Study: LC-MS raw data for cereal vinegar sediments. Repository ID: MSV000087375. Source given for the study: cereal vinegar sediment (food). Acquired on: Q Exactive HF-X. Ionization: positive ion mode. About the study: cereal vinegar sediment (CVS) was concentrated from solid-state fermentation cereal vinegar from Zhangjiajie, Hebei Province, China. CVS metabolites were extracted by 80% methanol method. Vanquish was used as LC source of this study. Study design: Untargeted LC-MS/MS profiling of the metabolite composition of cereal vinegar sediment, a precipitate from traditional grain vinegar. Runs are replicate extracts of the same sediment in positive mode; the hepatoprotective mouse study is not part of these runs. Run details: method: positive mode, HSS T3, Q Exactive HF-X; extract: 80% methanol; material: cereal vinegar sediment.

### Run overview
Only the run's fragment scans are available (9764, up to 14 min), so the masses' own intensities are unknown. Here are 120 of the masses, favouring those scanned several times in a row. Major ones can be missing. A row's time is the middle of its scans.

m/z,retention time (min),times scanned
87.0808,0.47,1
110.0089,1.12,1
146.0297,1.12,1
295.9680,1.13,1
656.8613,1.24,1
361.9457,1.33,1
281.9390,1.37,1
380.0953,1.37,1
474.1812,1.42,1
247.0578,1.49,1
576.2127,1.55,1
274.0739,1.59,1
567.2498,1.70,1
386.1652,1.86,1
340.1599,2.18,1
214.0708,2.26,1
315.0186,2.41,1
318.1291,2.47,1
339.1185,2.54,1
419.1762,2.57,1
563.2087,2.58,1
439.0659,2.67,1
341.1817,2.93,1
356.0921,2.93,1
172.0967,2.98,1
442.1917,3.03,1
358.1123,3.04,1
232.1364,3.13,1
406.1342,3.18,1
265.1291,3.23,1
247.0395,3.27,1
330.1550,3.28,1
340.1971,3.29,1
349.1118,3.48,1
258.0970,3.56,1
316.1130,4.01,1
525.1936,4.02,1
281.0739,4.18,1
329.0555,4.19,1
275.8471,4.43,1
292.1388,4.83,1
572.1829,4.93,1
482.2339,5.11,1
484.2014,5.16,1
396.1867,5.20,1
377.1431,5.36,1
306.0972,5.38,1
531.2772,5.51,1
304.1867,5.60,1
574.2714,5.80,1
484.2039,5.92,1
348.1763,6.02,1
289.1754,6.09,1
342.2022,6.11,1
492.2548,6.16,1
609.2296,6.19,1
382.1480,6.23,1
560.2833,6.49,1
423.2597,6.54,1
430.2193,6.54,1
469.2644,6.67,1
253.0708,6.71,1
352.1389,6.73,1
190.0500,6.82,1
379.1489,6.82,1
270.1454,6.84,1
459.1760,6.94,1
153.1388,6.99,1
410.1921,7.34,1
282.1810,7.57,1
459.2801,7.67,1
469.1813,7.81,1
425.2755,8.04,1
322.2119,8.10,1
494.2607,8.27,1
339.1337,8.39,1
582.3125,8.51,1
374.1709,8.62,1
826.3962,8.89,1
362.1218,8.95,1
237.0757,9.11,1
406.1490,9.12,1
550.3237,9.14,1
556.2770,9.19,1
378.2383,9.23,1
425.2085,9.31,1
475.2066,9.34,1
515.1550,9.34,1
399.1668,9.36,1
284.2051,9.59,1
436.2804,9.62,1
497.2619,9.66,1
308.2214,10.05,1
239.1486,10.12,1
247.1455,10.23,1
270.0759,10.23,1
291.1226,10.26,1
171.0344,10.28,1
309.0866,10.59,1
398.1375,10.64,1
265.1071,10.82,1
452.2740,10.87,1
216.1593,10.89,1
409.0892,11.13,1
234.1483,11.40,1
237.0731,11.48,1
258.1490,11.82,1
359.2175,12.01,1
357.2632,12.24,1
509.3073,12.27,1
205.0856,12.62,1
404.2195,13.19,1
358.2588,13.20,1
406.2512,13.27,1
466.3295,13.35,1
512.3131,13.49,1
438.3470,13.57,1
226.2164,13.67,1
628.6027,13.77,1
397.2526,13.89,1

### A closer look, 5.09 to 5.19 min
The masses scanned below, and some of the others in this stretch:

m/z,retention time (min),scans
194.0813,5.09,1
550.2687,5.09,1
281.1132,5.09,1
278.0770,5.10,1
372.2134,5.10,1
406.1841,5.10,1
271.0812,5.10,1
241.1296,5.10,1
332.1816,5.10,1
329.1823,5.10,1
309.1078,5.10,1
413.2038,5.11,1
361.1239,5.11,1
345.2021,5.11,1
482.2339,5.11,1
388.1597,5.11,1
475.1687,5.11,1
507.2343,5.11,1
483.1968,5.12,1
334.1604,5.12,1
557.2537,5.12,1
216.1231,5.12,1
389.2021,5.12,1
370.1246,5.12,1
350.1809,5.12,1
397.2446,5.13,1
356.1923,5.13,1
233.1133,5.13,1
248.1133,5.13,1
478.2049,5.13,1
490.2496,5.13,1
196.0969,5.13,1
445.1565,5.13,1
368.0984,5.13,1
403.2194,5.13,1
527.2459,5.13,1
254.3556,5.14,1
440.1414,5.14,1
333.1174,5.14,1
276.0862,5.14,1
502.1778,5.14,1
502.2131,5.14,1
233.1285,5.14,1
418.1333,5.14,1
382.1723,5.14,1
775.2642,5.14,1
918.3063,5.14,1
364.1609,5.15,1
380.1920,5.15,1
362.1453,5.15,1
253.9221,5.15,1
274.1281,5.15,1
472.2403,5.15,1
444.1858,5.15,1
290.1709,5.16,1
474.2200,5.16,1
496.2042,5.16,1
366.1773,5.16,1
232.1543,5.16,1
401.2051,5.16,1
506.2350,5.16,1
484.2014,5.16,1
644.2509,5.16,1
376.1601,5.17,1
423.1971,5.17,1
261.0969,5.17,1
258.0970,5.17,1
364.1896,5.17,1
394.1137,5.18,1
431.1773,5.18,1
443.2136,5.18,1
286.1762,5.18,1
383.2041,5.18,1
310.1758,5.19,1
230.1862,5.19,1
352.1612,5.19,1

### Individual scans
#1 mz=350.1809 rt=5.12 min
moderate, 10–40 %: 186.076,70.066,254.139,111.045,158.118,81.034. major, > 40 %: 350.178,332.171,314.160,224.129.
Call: By mass alone: 158.118 C8H16NO2+, 111.045 C6H7O2+, 81.034 C5H5O+, 70.066 C4H8N+. Commonly read as 70.066 (proline immonium), though other structures fit.

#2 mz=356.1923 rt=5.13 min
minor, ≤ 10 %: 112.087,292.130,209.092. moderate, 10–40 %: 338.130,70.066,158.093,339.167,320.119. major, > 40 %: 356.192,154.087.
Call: Losses from the precursor: NH3 to 339.167. By mass alone: 158.093 C6H12N3O2+, 154.087 C8H12NO2+, 112.087 C5H10N3+, 70.066 C4H8N+. Commonly read as 70.066 (proline immonium), though other structures fit.

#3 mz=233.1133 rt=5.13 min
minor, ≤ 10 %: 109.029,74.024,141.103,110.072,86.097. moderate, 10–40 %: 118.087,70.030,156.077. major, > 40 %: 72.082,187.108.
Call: C9H17N2O5+; most likely C9H16N2O5 as [M+H]+. No structure assigned.
Peaks:
m/z 70.030 C3H4NO+ (loss of C6H13NO4)
m/z 72.082 C4H10N+ (loss of C5H7NO5)
m/z 74.024 C2H4NO2+ (loss of C7H13NO3)
m/z 86.097 C5H12N+ (loss of C4H5NO5)
m/z 109.029 C6H5O2+
m/z 118.087 C5H12NO2+ (loss of C4H5NO3)
m/z 141.103 C7H13N2O+ (loss of C2H4O4)
m/z 187.108 C8H15N2O3+ (loss of CH2O2)
Possible structures for C9H16N2O5 [M+H]+ (probability):
CC(C)C(NC(=O)CC(N)C(=O)O)C(=O)O: 46%
Aspartyl-Valine, CC(C)C(NC(=O)C(N)CC(=O)O)C(=O)O: 17%
something else: 37%

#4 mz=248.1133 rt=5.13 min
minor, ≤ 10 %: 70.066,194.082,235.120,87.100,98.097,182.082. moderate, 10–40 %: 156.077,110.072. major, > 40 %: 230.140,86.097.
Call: Composition C10H18NO6+; not identified further. Another ion of the same compound would help confirm this.

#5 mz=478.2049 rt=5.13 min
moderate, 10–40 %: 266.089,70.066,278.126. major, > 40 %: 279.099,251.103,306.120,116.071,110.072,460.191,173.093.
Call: By mass alone: 173.093 C7H13N2O3+, 116.071 C5H10NO2+, 110.072 C5H8N3+, 70.066 C4H8N+. Commonly read as 110.072 (histidine immonium), 70.066 (proline immonium), though other structures fit.

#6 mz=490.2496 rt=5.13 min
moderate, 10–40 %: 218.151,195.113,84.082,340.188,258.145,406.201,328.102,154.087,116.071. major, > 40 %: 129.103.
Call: By mass alone: 154.087 C8H12NO2+, 129.103 C6H13N2O+, 116.071 C5H10NO2+, 84.082 C5H10N+. Commonly read as 84.082 (lysine or pipecolate immonium), though other structures fit.

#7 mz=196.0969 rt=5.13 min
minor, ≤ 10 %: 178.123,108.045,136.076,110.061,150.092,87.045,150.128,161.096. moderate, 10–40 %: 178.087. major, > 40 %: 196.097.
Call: C10H14NO3+; most likely C10H13NO3 as [M+H]+. No structure assigned.
Peaks:
m/z 87.045 C4H7O2+ (loss of C6H7NO)
m/z 108.045 C6H6NO+ (loss of C4H8O2)
m/z 110.061 C6H8NO+ (loss of C4H6O2)
m/z 136.076 C8H10NO+ (loss of C2H4O2)
m/z 150.092 C9H12NO+ (loss of CH2O2)
m/z 178.087 C10H12NO2+ (loss of H2O)
m/z 196.097 C10H14NO3+ precursor

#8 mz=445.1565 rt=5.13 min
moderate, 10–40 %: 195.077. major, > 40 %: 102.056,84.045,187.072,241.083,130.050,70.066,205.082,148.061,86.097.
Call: Ranked ion formulas (unconfirmed): C17H25N4O10+ 0.59. The first would be C17H24N4O10 as [M+H]+. Under C17H25N4O10+: assigned ions: 241.083 C10H13N2O5+, 205.082 C7H13N2O5+, 195.077 C9H11N2O3+, 187.072 C7H11N2O4+, 148.061 C5H10NO4+, 130.050 C5H8NO3+, 102.056 C4H8NO2+, 86.097 C5H12N+, 84.045 C4H6NO+, 70.066 C4H8N+.

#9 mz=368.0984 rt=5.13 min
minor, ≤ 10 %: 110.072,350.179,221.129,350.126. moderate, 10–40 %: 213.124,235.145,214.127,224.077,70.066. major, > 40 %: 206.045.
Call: By mass alone: 110.072 C5H8N3+, 70.066 C4H8N+.

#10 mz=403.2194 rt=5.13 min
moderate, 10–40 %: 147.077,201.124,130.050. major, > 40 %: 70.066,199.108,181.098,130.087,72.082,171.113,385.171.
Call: By mass alone: 171.113 C8H15N2O2+, 147.077 C5H11N2O3+, 130.087 C6H12NO2+, 130.050 C5H8NO3+, 72.082 C4H10N+, 70.066 C4H8N+. Commonly read as 70.066 (proline immonium), though other structures fit.

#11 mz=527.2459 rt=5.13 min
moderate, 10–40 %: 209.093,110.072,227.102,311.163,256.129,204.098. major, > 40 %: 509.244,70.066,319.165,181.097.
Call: By mass alone: 110.072 C5H8N3+, 70.066 C4H8N+. Commonly read as 110.072 (histidine immonium), 70.066 (proline immonium), though other structures fit.

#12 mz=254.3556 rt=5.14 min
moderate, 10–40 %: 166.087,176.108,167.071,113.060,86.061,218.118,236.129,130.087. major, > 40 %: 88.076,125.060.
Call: No annotation.

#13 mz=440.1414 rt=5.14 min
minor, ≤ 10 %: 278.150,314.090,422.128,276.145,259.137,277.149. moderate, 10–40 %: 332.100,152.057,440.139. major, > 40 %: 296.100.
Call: Ion formula probably C17H22N5O9+.
Peaks:
m/z 152.057 C5H6N5O+
m/z 278.150 C14H20N3O3+ (loss of C3H2N2O6)
m/z 296.100 C11H14N5O5+ (loss of C6H8O4)
m/z 314.090 C14H12N5O4+
m/z 440.139 C17H22N5O9+ precursor

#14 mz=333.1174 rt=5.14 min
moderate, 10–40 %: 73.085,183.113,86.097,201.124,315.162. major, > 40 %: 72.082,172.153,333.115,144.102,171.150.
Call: By mass alone: 144.102 C7H14NO2+, 86.097 C5H12N+, 72.082 C4H10N+. Commonly read as 86.097 (leucine or isoleucine immonium), though other structures fit.

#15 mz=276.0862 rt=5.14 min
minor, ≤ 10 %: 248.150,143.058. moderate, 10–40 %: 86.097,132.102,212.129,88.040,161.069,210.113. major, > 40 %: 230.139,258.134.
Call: By mass alone: 132.102 C6H14NO2+, 88.040 C3H6NO2+, 86.097 C5H12N+. Commonly read as 86.097 (leucine or isoleucine immonium), though other structures fit.

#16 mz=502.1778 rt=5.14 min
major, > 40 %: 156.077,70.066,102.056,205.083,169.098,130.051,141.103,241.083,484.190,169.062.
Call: By mass alone: 169.098 C8H13N2O2+, 169.062 C7H9N2O3+, 156.077 C6H10N3O2+, 141.103 C7H13N2O+, 130.051 C5H8NO3+, 102.056 C4H8NO2+, 70.066 C4H8N+. Commonly read as 70.066 (proline immonium), though other structures fit. Ranked ion formulas (unconfirmed): C19H28N5O11+ 0.31.

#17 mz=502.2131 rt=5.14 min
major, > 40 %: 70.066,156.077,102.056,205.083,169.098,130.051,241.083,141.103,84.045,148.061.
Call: By mass alone: 169.098 C8H13N2O2+, 156.077 C6H10N3O2+, 148.061 C5H10NO4+, 141.103 C7H13N2O+, 130.051 C5H8NO3+, 102.056 C4H8NO2+, 84.045 C4H6NO+. Commonly read as 84.045 (glutamate or glutamine fragment), though other structures fit.

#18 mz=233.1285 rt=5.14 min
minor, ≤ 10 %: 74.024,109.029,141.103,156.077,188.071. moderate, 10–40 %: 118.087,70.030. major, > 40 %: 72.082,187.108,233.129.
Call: Ion formula probably C13H17N2O2+. Another ion of the same compound would help confirm this.
Peaks:
m/z 70.030 C3H4NO+ (loss of C10H13NO)
m/z 72.082 C4H10N+ (loss of C9H7NO2)
m/z 74.024 C2H4NO2+ (loss of C11H13N)
m/z 109.029 C6H5O2+ (loss of C7H12N2)
m/z 118.087 C5H12NO2+ (loss of C8H5N)
m/z 141.103 C7H13N2O+ (loss of C6H4O)
m/z 188.071 C11H10NO2+ (loss of C2H7N)
m/z 233.129 C13H17N2O2+ precursor

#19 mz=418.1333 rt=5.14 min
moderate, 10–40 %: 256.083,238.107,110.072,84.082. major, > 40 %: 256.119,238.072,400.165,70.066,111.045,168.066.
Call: Losses from the precursor: C6H12O6 to 238.072. By mass alone: 168.066 C8H10NO3+, 111.045 C6H7O2+, 110.072 C5H8N3+, 70.066 C4H8N+. Commonly read as 110.072 (histidine immonium), 70.066 (proline immonium), though other structures fit.

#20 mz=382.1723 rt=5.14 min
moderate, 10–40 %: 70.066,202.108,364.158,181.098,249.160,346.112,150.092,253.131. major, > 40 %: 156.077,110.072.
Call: Ion formula probably C16H24N5O6+. Another ion of the same compound would help confirm this.
Peaks:
m/z 70.066 C4H8N+
m/z 110.072 C5H8N3+
m/z 150.092 C9H12NO+
m/z 156.077 C6H10N3O2+
m/z 181.098 C9H13N2O2+
m/z 202.108 C9H16NO4+ (loss of C7H8N4O2)
m/z 249.160 C14H21N2O2+ (loss of C2H3N3O4)
m/z 253.131 C11H17N4O3+ (loss of C5H7NO3)

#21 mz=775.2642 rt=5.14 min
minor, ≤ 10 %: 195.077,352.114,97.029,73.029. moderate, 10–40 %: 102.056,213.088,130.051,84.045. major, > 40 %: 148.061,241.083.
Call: Ion formula probably C30H43N6O18+.
Peaks:
m/z 73.029 C3H5O2+
m/z 84.045 C4H6NO+
m/z 97.029 C5H5O2+
m/z 102.056 C4H8NO2+
m/z 130.051 C5H8NO3+
m/z 148.061 C5H10NO4+
m/z 195.077 C9H11N2O3+
m/z 213.088 C9H13N2O4+
m/z 241.083 C10H13N2O5+

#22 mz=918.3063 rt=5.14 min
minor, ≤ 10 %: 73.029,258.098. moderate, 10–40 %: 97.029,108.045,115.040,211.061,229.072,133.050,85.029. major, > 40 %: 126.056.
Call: By mass alone: 126.056 C6H8NO2+, 115.040 C5H7O3+, 108.045 C6H6NO+, 97.029 C5H5O2+, 85.029 C4H5O2+, 73.029 C3H5O2+.

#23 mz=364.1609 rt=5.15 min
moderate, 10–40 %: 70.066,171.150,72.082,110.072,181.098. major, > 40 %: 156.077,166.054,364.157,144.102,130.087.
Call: By mass alone: 171.150 C9H19N2O+, 156.077 C6H10N3O2+, 144.102 C7H14NO2+, 130.087 C6H12NO2+, 110.072 C5H8N3+, 72.082 C4H10N+, 70.066 C4H8N+. Commonly read as 110.072 (histidine immonium), 70.066 (proline immonium), though other structures fit. Ranked ion formulas (unconfirmed): C16H22N5O5+ 0.50.

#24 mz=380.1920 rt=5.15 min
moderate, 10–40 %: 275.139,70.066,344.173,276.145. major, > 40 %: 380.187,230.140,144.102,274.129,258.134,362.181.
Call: Level 4: C16H30NO9+.
Peaks:
m/z 70.066 C4H8N+
m/z 144.102 C7H14NO2+
m/z 230.140 C11H20NO4+ (loss of C5H10O5)
m/z 258.134 C12H20NO5+ (loss of C4H10O4)
m/z 274.129 C12H20NO6+ (loss of C4H10O3)
m/z 276.145 C12H22NO6+ (loss of C4H8O3)
m/z 344.173 C16H26NO7+ (loss of 2 H2O)

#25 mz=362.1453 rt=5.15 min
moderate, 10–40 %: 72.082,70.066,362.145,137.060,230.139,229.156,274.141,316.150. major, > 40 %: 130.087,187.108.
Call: By mass alone: 130.087 C6H12NO2+, 72.082 C4H10N+, 70.066 C4H8N+. Commonly read as 70.066 (proline immonium), though other structures fit.

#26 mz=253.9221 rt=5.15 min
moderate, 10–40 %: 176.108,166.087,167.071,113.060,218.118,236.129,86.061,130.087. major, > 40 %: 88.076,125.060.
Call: No confident match or formula.

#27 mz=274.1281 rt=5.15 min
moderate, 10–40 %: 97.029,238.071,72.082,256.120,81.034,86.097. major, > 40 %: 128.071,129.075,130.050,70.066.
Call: Ion formula probably C12H20NO6+.
Peaks:
m/z 70.066 C4H8N+
m/z 72.082 C4H10N+
m/z 81.034 C5H5O+ (loss of C7H15NO5)
m/z 86.097 C5H12N+ (loss of C7H8O6)
m/z 97.029 C5H5O2+ (loss of C7H15NO4)
m/z 128.071 C6H10NO2+ (loss of C6H10O4)
m/z 130.050 C5H8NO3+ (loss of C7H12O3)
m/z 256.120 C12H18NO5+ (loss of H2O)

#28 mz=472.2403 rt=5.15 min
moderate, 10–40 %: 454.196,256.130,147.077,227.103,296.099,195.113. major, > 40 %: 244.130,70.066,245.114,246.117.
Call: Ion formula probably C20H34N5O8+.
Peaks:
m/z 70.066 C4H8N+
m/z 147.077 C5H11N2O3+
m/z 195.113 C10H15N2O2+
m/z 227.103 C10H15N2O4+
m/z 244.130 C10H18N3O4+
m/z 245.114 C10H17N2O5+
m/z 246.117 C17H14N2+•
m/z 256.130 C11H18N3O4+
m/z 296.099 C11H14N5O5+ (loss of C9H20O3)

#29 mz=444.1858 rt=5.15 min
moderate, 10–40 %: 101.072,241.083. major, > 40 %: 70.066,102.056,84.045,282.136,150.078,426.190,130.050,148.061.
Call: Losses from the precursor: C6H10O5 to 282.136. By mass alone: 150.078 C6H8N5+, 130.050 C5H8NO3+, 102.056 C4H8NO2+, 101.072 C4H9N2O+, 84.045 C4H6NO+, 70.066 C4H8N+. Commonly read as 84.045 (glutamate or glutamine fragment), 70.066 (proline immonium), though other structures fit.

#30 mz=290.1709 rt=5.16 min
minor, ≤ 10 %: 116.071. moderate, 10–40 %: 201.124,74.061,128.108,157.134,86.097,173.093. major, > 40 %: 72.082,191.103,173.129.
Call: [M+H]+ of C12H23N3O5; a weak lead is Val-Thr-Ala, CC(NC(=O)C(NC(=O)C(N)C(C)C)C(C)O)C(=O)O or something close to it.
Peaks:
m/z 72.082 C4H10N+
m/z 74.061 C3H8NO+
m/z 86.097 C5H12N+
m/z 116.071 C5H10NO2+ (loss of C7H14N2O3)
m/z 128.108 C7H14NO+ (loss of C5H10N2O4)
m/z 157.134 C8H17N2O+ (loss of C4H7NO4)
m/z 173.093 C7H13N2O3+ (loss of C5H11NO2)
m/z 173.129 C8H17N2O2+ (loss of C4H7NO3)
m/z 191.103 C7H15N2O4+ (loss of C5H9NO)
m/z 201.124 C9H17N2O3+ (loss of C3H7NO2)
Possible structures for C12H23N3O5 [M+H]+ (probability):
Val-Thr-Ala, CC(NC(=O)C(NC(=O)C(N)C(C)C)C(C)O)C(=O)O: 41%
something else: 59%

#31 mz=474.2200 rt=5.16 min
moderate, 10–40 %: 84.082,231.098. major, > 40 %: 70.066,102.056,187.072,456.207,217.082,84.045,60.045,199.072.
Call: By mass alone: 102.056 C4H8NO2+, 84.082 C5H10N+, 84.045 C4H6NO+, 70.066 C4H8N+. Commonly read as 84.082 (lysine or pipecolate immonium), 84.045 (glutamate or glutamine fragment), 70.066 (proline immonium), though other structures fit.

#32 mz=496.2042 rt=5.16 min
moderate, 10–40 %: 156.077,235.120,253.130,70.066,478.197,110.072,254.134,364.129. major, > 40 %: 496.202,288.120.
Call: By mass alone: 156.077 C6H10N3O2+, 110.072 C5H8N3+, 70.066 C4H8N+. Commonly read as 110.072 (histidine immonium), 70.066 (proline immonium), though other structures fit.

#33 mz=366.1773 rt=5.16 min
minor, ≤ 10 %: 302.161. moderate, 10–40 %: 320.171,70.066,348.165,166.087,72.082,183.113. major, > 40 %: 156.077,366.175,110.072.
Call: By mass alone: 156.077 C6H10N3O2+, 110.072 C5H8N3+, 72.082 C4H10N+, 70.066 C4H8N+. Commonly read as 110.072 (histidine immonium), 70.066 (proline immonium), though other structures fit. Ranked ion formulas (unconfirmed): C16H24N5O5+ 0.36.

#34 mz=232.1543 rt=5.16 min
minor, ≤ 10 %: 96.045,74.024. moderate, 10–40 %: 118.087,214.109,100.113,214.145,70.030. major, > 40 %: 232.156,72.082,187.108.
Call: Composition C11H22NO4+; not identified further. Class: Carboxylic acids and derivatives.
Peaks:
m/z 70.030 C3H4NO+ (loss of C8H18O3)
m/z 72.082 C4H10N+ (loss of C7H12O4)
m/z 74.024 C2H4NO2+ (loss of C9H18O2)
m/z 96.045 C5H6NO+
m/z 100.113 C6H14N+ (loss of C5H8O4)
m/z 118.087 C5H12NO2+ (loss of C6H10O2)
m/z 214.145 C11H20NO3+ (loss of H2O)
m/z 232.156 C11H22NO4+ precursor

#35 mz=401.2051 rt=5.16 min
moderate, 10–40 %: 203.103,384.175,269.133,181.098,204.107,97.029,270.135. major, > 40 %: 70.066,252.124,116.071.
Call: By mass alone: 116.071 C5H10NO2+, 97.029 C5H5O2+, 70.066 C4H8N+. Commonly read as 70.066 (proline immonium), though other structures fit.

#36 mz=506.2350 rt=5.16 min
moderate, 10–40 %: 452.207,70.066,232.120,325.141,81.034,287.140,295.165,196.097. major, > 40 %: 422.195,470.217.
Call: Losses from the precursor: 2 H2O to 470.217. By mass alone: 81.034 C5H5O+, 70.066 C4H8N+. Commonly read as 70.066 (proline immonium), though other structures fit.

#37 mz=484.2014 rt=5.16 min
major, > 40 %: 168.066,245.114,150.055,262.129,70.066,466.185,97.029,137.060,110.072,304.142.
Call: Ion formula probably C19H34NO13+.
Peaks:
m/z 70.066 C4H8N+
m/z 97.029 C5H5O2+
m/z 137.060 C8H9O2+
m/z 150.055 C8H8NO2+
m/z 168.066 C8H10NO3+
m/z 262.129 C11H20NO6+

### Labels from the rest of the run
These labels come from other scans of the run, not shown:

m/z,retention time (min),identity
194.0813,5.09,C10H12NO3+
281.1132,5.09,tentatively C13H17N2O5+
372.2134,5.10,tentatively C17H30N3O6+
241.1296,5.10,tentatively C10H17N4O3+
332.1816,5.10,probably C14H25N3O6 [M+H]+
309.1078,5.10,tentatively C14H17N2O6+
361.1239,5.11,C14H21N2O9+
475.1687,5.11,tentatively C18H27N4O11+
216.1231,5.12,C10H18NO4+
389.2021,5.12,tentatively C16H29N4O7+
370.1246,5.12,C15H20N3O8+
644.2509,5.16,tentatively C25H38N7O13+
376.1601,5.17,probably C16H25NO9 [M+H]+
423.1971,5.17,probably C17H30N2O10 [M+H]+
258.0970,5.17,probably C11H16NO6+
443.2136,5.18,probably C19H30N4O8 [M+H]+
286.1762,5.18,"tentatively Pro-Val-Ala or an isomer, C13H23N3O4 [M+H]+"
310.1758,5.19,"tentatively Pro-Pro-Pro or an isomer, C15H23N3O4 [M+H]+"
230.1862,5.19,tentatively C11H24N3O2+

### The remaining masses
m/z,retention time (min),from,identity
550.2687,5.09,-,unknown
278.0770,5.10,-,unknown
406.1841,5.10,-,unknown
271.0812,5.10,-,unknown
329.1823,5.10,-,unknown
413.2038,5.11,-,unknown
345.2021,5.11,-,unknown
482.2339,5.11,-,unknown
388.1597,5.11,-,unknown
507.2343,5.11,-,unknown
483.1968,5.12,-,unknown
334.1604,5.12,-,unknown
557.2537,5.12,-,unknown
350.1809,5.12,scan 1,unknown
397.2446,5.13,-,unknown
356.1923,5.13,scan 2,unknown
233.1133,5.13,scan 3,probably C9H16N2O5 [M+H]+
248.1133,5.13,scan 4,probably C10H18NO6+
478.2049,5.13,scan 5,unknown
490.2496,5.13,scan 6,unknown
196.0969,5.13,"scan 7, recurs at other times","probably C10H13NO3 [M+H]+ (perhaps background, or a peak's tail)"
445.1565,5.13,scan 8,unknown
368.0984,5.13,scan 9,unknown
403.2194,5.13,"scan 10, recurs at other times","unknown (perhaps background, or a peak's tail)"
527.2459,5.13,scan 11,unknown
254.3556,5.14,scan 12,unknown
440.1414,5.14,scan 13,tentatively C17H22N5O9+
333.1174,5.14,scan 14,unknown
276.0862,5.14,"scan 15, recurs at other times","unknown (perhaps background, or a peak's tail)"
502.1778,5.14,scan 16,unknown
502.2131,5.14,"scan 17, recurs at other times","unknown (perhaps background, or a peak's tail)"
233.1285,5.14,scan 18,tentatively C13H17N2O2+
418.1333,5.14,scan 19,unknown
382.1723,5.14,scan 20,tentatively C16H24N5O6+
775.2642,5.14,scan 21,tentatively C30H43N6O18+
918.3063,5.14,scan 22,unknown
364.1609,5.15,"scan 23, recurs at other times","unknown (perhaps background, or a peak's tail)"
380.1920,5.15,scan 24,C16H30NO9+
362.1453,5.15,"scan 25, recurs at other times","unknown (perhaps background, or a peak's tail)"
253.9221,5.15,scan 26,unknown
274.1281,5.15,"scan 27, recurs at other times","tentatively C12H20NO6+ (perhaps background, or a peak's tail)"
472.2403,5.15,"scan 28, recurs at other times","tentatively C20H34N5O8+ (perhaps background, or a peak's tail)"
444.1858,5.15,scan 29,unknown
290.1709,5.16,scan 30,"tentatively Val-Thr-Ala or an isomer, C12H23N3O5 [M+H]+"
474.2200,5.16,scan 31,unknown
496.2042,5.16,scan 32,unknown
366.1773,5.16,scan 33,unknown
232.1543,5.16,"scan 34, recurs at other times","C11H22NO4+ (perhaps background, or a peak's tail)"
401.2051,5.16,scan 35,unknown
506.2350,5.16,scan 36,unknown
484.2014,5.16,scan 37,tentatively C19H34NO13+
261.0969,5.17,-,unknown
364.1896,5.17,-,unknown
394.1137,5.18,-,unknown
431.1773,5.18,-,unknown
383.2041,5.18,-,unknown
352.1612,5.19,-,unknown